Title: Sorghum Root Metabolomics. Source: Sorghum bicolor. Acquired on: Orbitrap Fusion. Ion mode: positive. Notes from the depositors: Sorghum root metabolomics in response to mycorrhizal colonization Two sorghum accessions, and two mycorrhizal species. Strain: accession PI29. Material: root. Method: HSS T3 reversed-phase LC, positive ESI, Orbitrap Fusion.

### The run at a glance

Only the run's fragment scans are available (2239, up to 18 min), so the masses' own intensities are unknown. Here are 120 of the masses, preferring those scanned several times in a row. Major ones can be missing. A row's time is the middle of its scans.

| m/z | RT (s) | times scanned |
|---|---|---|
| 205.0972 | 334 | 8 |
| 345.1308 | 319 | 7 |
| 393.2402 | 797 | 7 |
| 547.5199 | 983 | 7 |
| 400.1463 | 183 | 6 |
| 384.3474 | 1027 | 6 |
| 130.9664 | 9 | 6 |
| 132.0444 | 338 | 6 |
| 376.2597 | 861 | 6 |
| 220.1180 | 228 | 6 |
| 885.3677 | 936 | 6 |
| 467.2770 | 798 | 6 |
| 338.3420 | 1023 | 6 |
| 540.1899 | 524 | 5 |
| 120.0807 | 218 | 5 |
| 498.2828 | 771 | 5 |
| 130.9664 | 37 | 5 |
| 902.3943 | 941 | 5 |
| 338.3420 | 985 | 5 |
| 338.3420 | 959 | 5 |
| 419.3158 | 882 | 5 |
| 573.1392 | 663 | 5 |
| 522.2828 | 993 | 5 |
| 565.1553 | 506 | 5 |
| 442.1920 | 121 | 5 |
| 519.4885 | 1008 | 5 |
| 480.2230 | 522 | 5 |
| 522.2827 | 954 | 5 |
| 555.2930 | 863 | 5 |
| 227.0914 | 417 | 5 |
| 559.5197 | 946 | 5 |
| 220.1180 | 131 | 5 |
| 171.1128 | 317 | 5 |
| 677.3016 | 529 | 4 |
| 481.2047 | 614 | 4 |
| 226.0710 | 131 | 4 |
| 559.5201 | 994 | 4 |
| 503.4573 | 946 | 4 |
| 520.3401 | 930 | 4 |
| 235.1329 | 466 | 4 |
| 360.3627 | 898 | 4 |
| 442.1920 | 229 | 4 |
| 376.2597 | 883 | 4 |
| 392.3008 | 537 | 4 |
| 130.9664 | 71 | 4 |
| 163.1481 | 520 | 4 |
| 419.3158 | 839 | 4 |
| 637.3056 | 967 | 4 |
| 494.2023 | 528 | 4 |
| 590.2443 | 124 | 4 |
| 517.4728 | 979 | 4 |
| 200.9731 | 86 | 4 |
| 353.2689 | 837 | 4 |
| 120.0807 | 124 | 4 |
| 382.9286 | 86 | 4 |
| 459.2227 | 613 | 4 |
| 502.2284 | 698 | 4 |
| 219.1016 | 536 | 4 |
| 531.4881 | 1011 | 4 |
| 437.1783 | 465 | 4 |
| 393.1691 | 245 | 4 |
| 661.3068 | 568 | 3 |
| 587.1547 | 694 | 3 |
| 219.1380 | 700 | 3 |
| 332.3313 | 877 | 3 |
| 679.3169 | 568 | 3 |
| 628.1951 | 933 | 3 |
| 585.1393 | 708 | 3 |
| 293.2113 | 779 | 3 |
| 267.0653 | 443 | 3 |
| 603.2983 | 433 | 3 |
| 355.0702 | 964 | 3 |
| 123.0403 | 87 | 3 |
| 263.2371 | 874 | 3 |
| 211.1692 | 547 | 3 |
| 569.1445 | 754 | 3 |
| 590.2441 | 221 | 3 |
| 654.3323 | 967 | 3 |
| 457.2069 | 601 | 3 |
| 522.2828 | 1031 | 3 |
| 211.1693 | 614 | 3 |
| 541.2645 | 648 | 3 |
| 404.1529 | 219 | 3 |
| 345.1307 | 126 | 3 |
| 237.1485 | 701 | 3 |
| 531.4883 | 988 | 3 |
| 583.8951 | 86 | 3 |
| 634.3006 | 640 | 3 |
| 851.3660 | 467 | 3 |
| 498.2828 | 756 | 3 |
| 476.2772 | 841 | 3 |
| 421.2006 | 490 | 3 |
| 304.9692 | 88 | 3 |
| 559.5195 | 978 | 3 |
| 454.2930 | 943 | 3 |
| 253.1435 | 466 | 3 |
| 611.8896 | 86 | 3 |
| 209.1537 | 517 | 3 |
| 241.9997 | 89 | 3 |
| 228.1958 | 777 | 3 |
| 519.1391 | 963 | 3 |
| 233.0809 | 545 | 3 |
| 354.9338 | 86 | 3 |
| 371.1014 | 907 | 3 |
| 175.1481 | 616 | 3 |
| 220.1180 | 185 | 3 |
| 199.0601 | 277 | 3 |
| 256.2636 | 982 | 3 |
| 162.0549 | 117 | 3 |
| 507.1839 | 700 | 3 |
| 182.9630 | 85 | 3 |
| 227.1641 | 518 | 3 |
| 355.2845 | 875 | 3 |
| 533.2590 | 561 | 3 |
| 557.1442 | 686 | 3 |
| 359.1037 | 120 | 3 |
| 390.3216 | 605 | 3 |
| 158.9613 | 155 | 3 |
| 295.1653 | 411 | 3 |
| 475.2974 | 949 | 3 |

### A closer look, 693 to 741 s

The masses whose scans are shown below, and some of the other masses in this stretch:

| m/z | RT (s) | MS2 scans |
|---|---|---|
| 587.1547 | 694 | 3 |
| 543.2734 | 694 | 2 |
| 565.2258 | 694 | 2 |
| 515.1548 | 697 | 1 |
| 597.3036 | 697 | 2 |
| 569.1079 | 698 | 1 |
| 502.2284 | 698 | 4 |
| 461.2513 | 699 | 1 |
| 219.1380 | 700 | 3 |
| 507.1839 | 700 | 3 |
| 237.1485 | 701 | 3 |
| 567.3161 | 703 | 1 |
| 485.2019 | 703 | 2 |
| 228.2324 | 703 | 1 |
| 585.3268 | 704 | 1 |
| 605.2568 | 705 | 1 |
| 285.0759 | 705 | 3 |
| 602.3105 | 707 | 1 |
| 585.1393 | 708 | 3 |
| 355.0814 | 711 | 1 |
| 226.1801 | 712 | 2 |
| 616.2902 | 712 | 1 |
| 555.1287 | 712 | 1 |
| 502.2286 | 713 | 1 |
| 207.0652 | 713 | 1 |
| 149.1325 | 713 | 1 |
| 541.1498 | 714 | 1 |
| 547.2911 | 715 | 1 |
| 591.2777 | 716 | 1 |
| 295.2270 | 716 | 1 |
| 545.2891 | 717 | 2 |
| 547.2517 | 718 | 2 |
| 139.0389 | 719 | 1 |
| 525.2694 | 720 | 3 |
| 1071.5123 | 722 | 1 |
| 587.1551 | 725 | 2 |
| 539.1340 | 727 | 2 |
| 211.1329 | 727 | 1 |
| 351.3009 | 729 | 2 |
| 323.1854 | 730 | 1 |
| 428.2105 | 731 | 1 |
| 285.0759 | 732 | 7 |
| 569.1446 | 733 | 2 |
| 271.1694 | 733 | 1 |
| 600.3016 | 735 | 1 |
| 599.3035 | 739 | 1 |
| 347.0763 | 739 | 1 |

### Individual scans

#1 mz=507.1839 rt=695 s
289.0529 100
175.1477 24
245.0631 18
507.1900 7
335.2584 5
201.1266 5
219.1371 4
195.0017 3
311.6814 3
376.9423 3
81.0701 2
Fragments: 289.0529 C9H14NaO9+, 245.0631 C8H14NaO7+, 175.1477 C13H19+. Tentative composition C23H32NaO11+. Confidence 0.75.

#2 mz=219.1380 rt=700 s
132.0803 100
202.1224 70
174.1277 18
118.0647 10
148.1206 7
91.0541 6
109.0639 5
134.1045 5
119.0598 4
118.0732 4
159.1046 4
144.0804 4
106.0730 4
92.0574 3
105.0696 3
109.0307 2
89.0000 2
The ion is C14H19O2+. A better scan would help confirm this. Some main peaks are unassigned, so the spectrum may be mixed.

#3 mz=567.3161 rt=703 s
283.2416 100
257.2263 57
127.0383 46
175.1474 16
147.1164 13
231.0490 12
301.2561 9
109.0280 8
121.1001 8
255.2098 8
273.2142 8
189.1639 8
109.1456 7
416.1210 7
Fragments: 283.2416 C21H31+, 257.2263 C19H29+. The ion is C30H47O10+. Confidence 0.99.

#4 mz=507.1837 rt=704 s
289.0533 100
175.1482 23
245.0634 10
Tentative composition C23H32NaO11+.

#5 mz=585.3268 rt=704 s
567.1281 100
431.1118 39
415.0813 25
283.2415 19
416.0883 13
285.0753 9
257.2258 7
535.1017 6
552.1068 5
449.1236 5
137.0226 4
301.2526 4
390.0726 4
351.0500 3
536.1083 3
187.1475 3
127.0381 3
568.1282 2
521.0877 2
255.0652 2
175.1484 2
The ion is C30H49O11+. A better scan would help confirm this. Some main peaks are unassigned, so the spectrum may be mixed.

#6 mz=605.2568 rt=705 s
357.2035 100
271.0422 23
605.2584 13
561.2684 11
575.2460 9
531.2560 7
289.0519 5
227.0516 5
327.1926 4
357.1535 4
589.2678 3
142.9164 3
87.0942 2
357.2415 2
Assigned product ions: 575.2460 C28H40NaO11+, 357.2035 C20H30NaO4+, 327.1926 C19H28NaO3+, 289.0519 C9H14NaO9+, 271.0422 C9H12NaO8+, 227.0516 C8H12NaO6+. Ion C29H42NaO12+, likely [M+Na]+ of C29H42O12; structure open. Confidence 0.98.

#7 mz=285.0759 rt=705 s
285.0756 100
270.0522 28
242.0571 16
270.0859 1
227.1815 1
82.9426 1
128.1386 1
[M+H]+ of C16H12O5; a weak lead is Acacetin, COc1ccc(-c2cc(=O)c3c(O)cc(O)cc3o2)cc1 or something close to it. Confidence 0.53.
Chance of each structure for C16H12O5 [M+H]+: Acacetin, COc1ccc(-c2cc(=O)c3c(O)cc(O)cc3o2)cc1: 0.21; Genkwanin, COc1cc(O)c2c(=O)cc(-c3ccc(O)cc3)oc2c1: 0.08; other: 0.71

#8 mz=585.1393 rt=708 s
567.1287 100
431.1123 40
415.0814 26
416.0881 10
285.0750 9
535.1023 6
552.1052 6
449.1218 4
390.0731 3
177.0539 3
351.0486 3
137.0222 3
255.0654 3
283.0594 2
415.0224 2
Fragments: 449.1218 C25H21O8+, 431.1123 C25H19O7+, 285.0750 C16H13O5+. Ion C32H25O11+, likely [M+H]+ of C32H24O11; structure open.

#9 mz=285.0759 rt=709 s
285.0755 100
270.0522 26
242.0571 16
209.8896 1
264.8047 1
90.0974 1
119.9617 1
Ion C16H13O5+, likely [M+H]+ of C16H12O5; structure open. Confidence 0.88.
Chance of each structure: 2-(3-hydroxy-4-methoxyphenyl)chromenylium-5,7-diol, COc1ccc(-c2ccc3c(O)cc(O)cc3[o+]2)cc1O as [M]+: 0.12; Obtusifolin, COc1c(O)c(C)cc2c1C(=O)c1c(O)cccc1C2=O as [M+H]+: 0.08; other: 0.80

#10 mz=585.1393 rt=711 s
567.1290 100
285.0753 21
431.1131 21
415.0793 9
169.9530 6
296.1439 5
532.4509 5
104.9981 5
Assigned ions: 415.0793 C24H15O7+, 285.0753 C16H13O5+. Tentative composition C32H25O11+.

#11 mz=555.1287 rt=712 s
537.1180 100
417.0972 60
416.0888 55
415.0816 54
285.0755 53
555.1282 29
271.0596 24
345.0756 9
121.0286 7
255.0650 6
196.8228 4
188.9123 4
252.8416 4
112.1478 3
Tentative composition C31H23O10+. A better scan would help confirm this.

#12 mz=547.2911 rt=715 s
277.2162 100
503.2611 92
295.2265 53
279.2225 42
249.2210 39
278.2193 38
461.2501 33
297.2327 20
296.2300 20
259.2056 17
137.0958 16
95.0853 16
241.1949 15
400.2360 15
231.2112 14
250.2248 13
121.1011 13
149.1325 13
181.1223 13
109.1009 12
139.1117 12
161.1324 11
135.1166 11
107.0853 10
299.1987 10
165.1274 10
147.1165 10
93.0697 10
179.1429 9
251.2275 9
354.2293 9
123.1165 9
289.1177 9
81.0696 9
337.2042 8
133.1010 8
Low-mass fragments fit 139.1117 C9H15O+, 137.0958 C9H13O+, 121.1011 C9H13+, 109.1009 C8H13+, 95.0853 C7H11+.

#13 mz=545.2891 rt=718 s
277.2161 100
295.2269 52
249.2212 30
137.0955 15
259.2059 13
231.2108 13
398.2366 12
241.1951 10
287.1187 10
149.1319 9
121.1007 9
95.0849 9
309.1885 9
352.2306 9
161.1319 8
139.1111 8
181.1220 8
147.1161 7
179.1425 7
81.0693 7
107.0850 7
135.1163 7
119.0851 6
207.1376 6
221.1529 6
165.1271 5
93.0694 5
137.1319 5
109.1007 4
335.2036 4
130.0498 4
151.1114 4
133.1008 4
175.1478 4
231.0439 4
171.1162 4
Tentative composition C26H45N2O8S+. Confidence 0.56.

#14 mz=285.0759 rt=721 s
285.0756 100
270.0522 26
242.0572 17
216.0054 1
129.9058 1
Ion C16H13O5+, likely [M+H]+ of C16H12O5; structure open. Confidence 0.89.
Chance of each structure: 2-(3-hydroxy-4-methoxyphenyl)chromenylium-5,7-diol, COc1ccc(-c2ccc3c(O)cc(O)cc3[o+]2)cc1O as [M]+: 0.07; Obtusifolin, COc1c(O)c(C)cc2c1C(=O)c1c(O)cccc1C2=O as [M+H]+: 0.05; other: 0.88

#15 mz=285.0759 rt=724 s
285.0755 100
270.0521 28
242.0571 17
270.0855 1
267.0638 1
[M+H]+ of C16H12O5; a weak lead is Acacetin, COc1ccc(-c2cc(=O)c3c(O)cc(O)cc3o2)cc1 or something close to it. Confidence 0.54.
Chance of each structure for C16H12O5 [M+H]+: Acacetin, COc1ccc(-c2cc(=O)c3c(O)cc(O)cc3o2)cc1: 0.11; Genkwanin, COc1cc(O)c2c(=O)cc(-c3ccc(O)cc3)oc2c1: 0.08; other: 0.81

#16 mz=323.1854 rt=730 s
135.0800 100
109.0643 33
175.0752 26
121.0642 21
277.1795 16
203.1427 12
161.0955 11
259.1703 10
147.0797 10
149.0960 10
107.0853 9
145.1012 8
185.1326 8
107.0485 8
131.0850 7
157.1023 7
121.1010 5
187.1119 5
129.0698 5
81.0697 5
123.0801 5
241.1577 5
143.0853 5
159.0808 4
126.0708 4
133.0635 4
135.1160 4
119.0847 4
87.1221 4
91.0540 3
Assigned ions: 277.1795 C17H25O3+, 203.1427 C14H19O+, 175.0752 C11H11O2+, 135.0800 C9H11O+, 121.0642 C8H9O+, 109.0643 C7H9O+. Ion C18H27O5+, likely [M+H]+ of C18H26O5; structure open. Confidence 0.82.

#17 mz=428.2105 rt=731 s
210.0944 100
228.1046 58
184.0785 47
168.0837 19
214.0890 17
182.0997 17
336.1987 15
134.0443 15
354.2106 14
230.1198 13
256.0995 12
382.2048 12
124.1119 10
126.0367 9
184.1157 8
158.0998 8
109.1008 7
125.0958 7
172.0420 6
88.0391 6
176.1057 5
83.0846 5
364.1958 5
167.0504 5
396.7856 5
Fragments: 228.1046 C11H18NO2S+, 210.0944 C11H16NOS+, 184.0785 C9H14NOS+, 168.0837 C9H14NS+. Tentative composition C21H34NO6S+. Confidence 0.74.

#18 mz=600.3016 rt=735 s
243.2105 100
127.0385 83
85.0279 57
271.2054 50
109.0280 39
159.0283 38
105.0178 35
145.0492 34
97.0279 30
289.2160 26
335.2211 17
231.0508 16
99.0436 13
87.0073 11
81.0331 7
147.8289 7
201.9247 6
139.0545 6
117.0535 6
Assigned ions: 243.2105 C18H27+, 127.0385 C6H7O3+, 85.0279 C4H5O2+. Ion C29H46NO12+, likely [M+NH4]+ of C29H42O12; structure open. Confidence 0.98.

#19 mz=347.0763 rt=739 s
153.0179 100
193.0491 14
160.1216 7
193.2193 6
Assigned ions: 193.0491 C10H9O4+, 153.0179 C7H5O4+. The ion is C17H15O8+. Confidence 0.91.

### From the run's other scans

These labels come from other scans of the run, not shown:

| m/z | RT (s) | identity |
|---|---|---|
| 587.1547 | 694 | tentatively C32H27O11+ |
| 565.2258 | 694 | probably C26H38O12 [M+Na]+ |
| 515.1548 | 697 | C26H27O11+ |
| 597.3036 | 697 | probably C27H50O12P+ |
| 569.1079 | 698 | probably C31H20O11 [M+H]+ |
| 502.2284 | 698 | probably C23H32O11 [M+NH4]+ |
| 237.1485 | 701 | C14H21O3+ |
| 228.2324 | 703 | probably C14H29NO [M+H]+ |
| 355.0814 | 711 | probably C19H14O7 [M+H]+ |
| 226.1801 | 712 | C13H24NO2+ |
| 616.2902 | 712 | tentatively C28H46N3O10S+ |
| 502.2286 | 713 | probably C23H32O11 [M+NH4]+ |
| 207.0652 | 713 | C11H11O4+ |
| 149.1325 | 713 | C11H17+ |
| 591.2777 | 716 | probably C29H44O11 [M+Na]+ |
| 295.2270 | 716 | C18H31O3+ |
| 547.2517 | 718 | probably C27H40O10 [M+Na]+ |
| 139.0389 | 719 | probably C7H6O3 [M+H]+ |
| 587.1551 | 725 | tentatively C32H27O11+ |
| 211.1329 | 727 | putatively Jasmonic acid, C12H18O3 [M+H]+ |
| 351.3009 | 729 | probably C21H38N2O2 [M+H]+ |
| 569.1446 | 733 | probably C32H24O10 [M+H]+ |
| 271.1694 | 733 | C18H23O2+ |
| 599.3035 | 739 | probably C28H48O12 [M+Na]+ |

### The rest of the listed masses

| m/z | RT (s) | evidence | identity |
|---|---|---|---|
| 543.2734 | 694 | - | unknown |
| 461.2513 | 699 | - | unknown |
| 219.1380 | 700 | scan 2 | probably C14H19O2+ (the spectrum may be mixed) |
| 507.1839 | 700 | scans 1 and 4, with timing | probably [M+Na]+ of the molecule that gives 502.2284 (C23H32O11) |
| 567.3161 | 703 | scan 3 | C30H47O10+ |
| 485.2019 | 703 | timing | probably [M+H]+ of the molecule that gives 502.2284 (C23H32O11) |
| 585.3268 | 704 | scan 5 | probably C30H49O11+ (the spectrum may be mixed) |
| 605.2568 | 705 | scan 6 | probably C29H42O12 [M+Na]+ |
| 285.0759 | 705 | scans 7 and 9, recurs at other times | tentatively Acacetin or an isomer, C16H12O5 [M+H]+ (perhaps background, or a peak's tail) |
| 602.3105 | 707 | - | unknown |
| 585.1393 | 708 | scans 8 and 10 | probably C32H24O11 [M+H]+ |
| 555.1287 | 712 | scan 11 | tentatively C31H23O10+ |
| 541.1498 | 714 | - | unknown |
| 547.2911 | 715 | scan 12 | unknown |
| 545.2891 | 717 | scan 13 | tentatively C26H45N2O8S+ |
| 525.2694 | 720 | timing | probably [M+H]+ of the molecule that gives 547.2517 (C27H40O10) |
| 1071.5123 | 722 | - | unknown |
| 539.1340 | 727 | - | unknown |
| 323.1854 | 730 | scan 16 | probably C18H26O5 [M+H]+ |
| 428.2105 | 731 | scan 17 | tentatively C21H34NO6S+ |
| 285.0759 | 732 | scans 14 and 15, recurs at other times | tentatively Acacetin or an isomer, C16H12O5 [M+H]+ (perhaps background, or a peak's tail) |
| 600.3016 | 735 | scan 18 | probably C29H42O12 [M+NH4]+ |
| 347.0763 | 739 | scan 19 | C17H15O8+ |

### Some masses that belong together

- At 698 s, 3 masses probably come from one molecule, C23H32O11: 502.2284 [M+NH4]+, 485.2019 [M+H]+ and 507.1839 [M+Na]+.
- At 718 s, 2 masses probably come from one molecule, C27H40O10: 547.2517 [M+Na]+ and 525.2694 [M+H]+.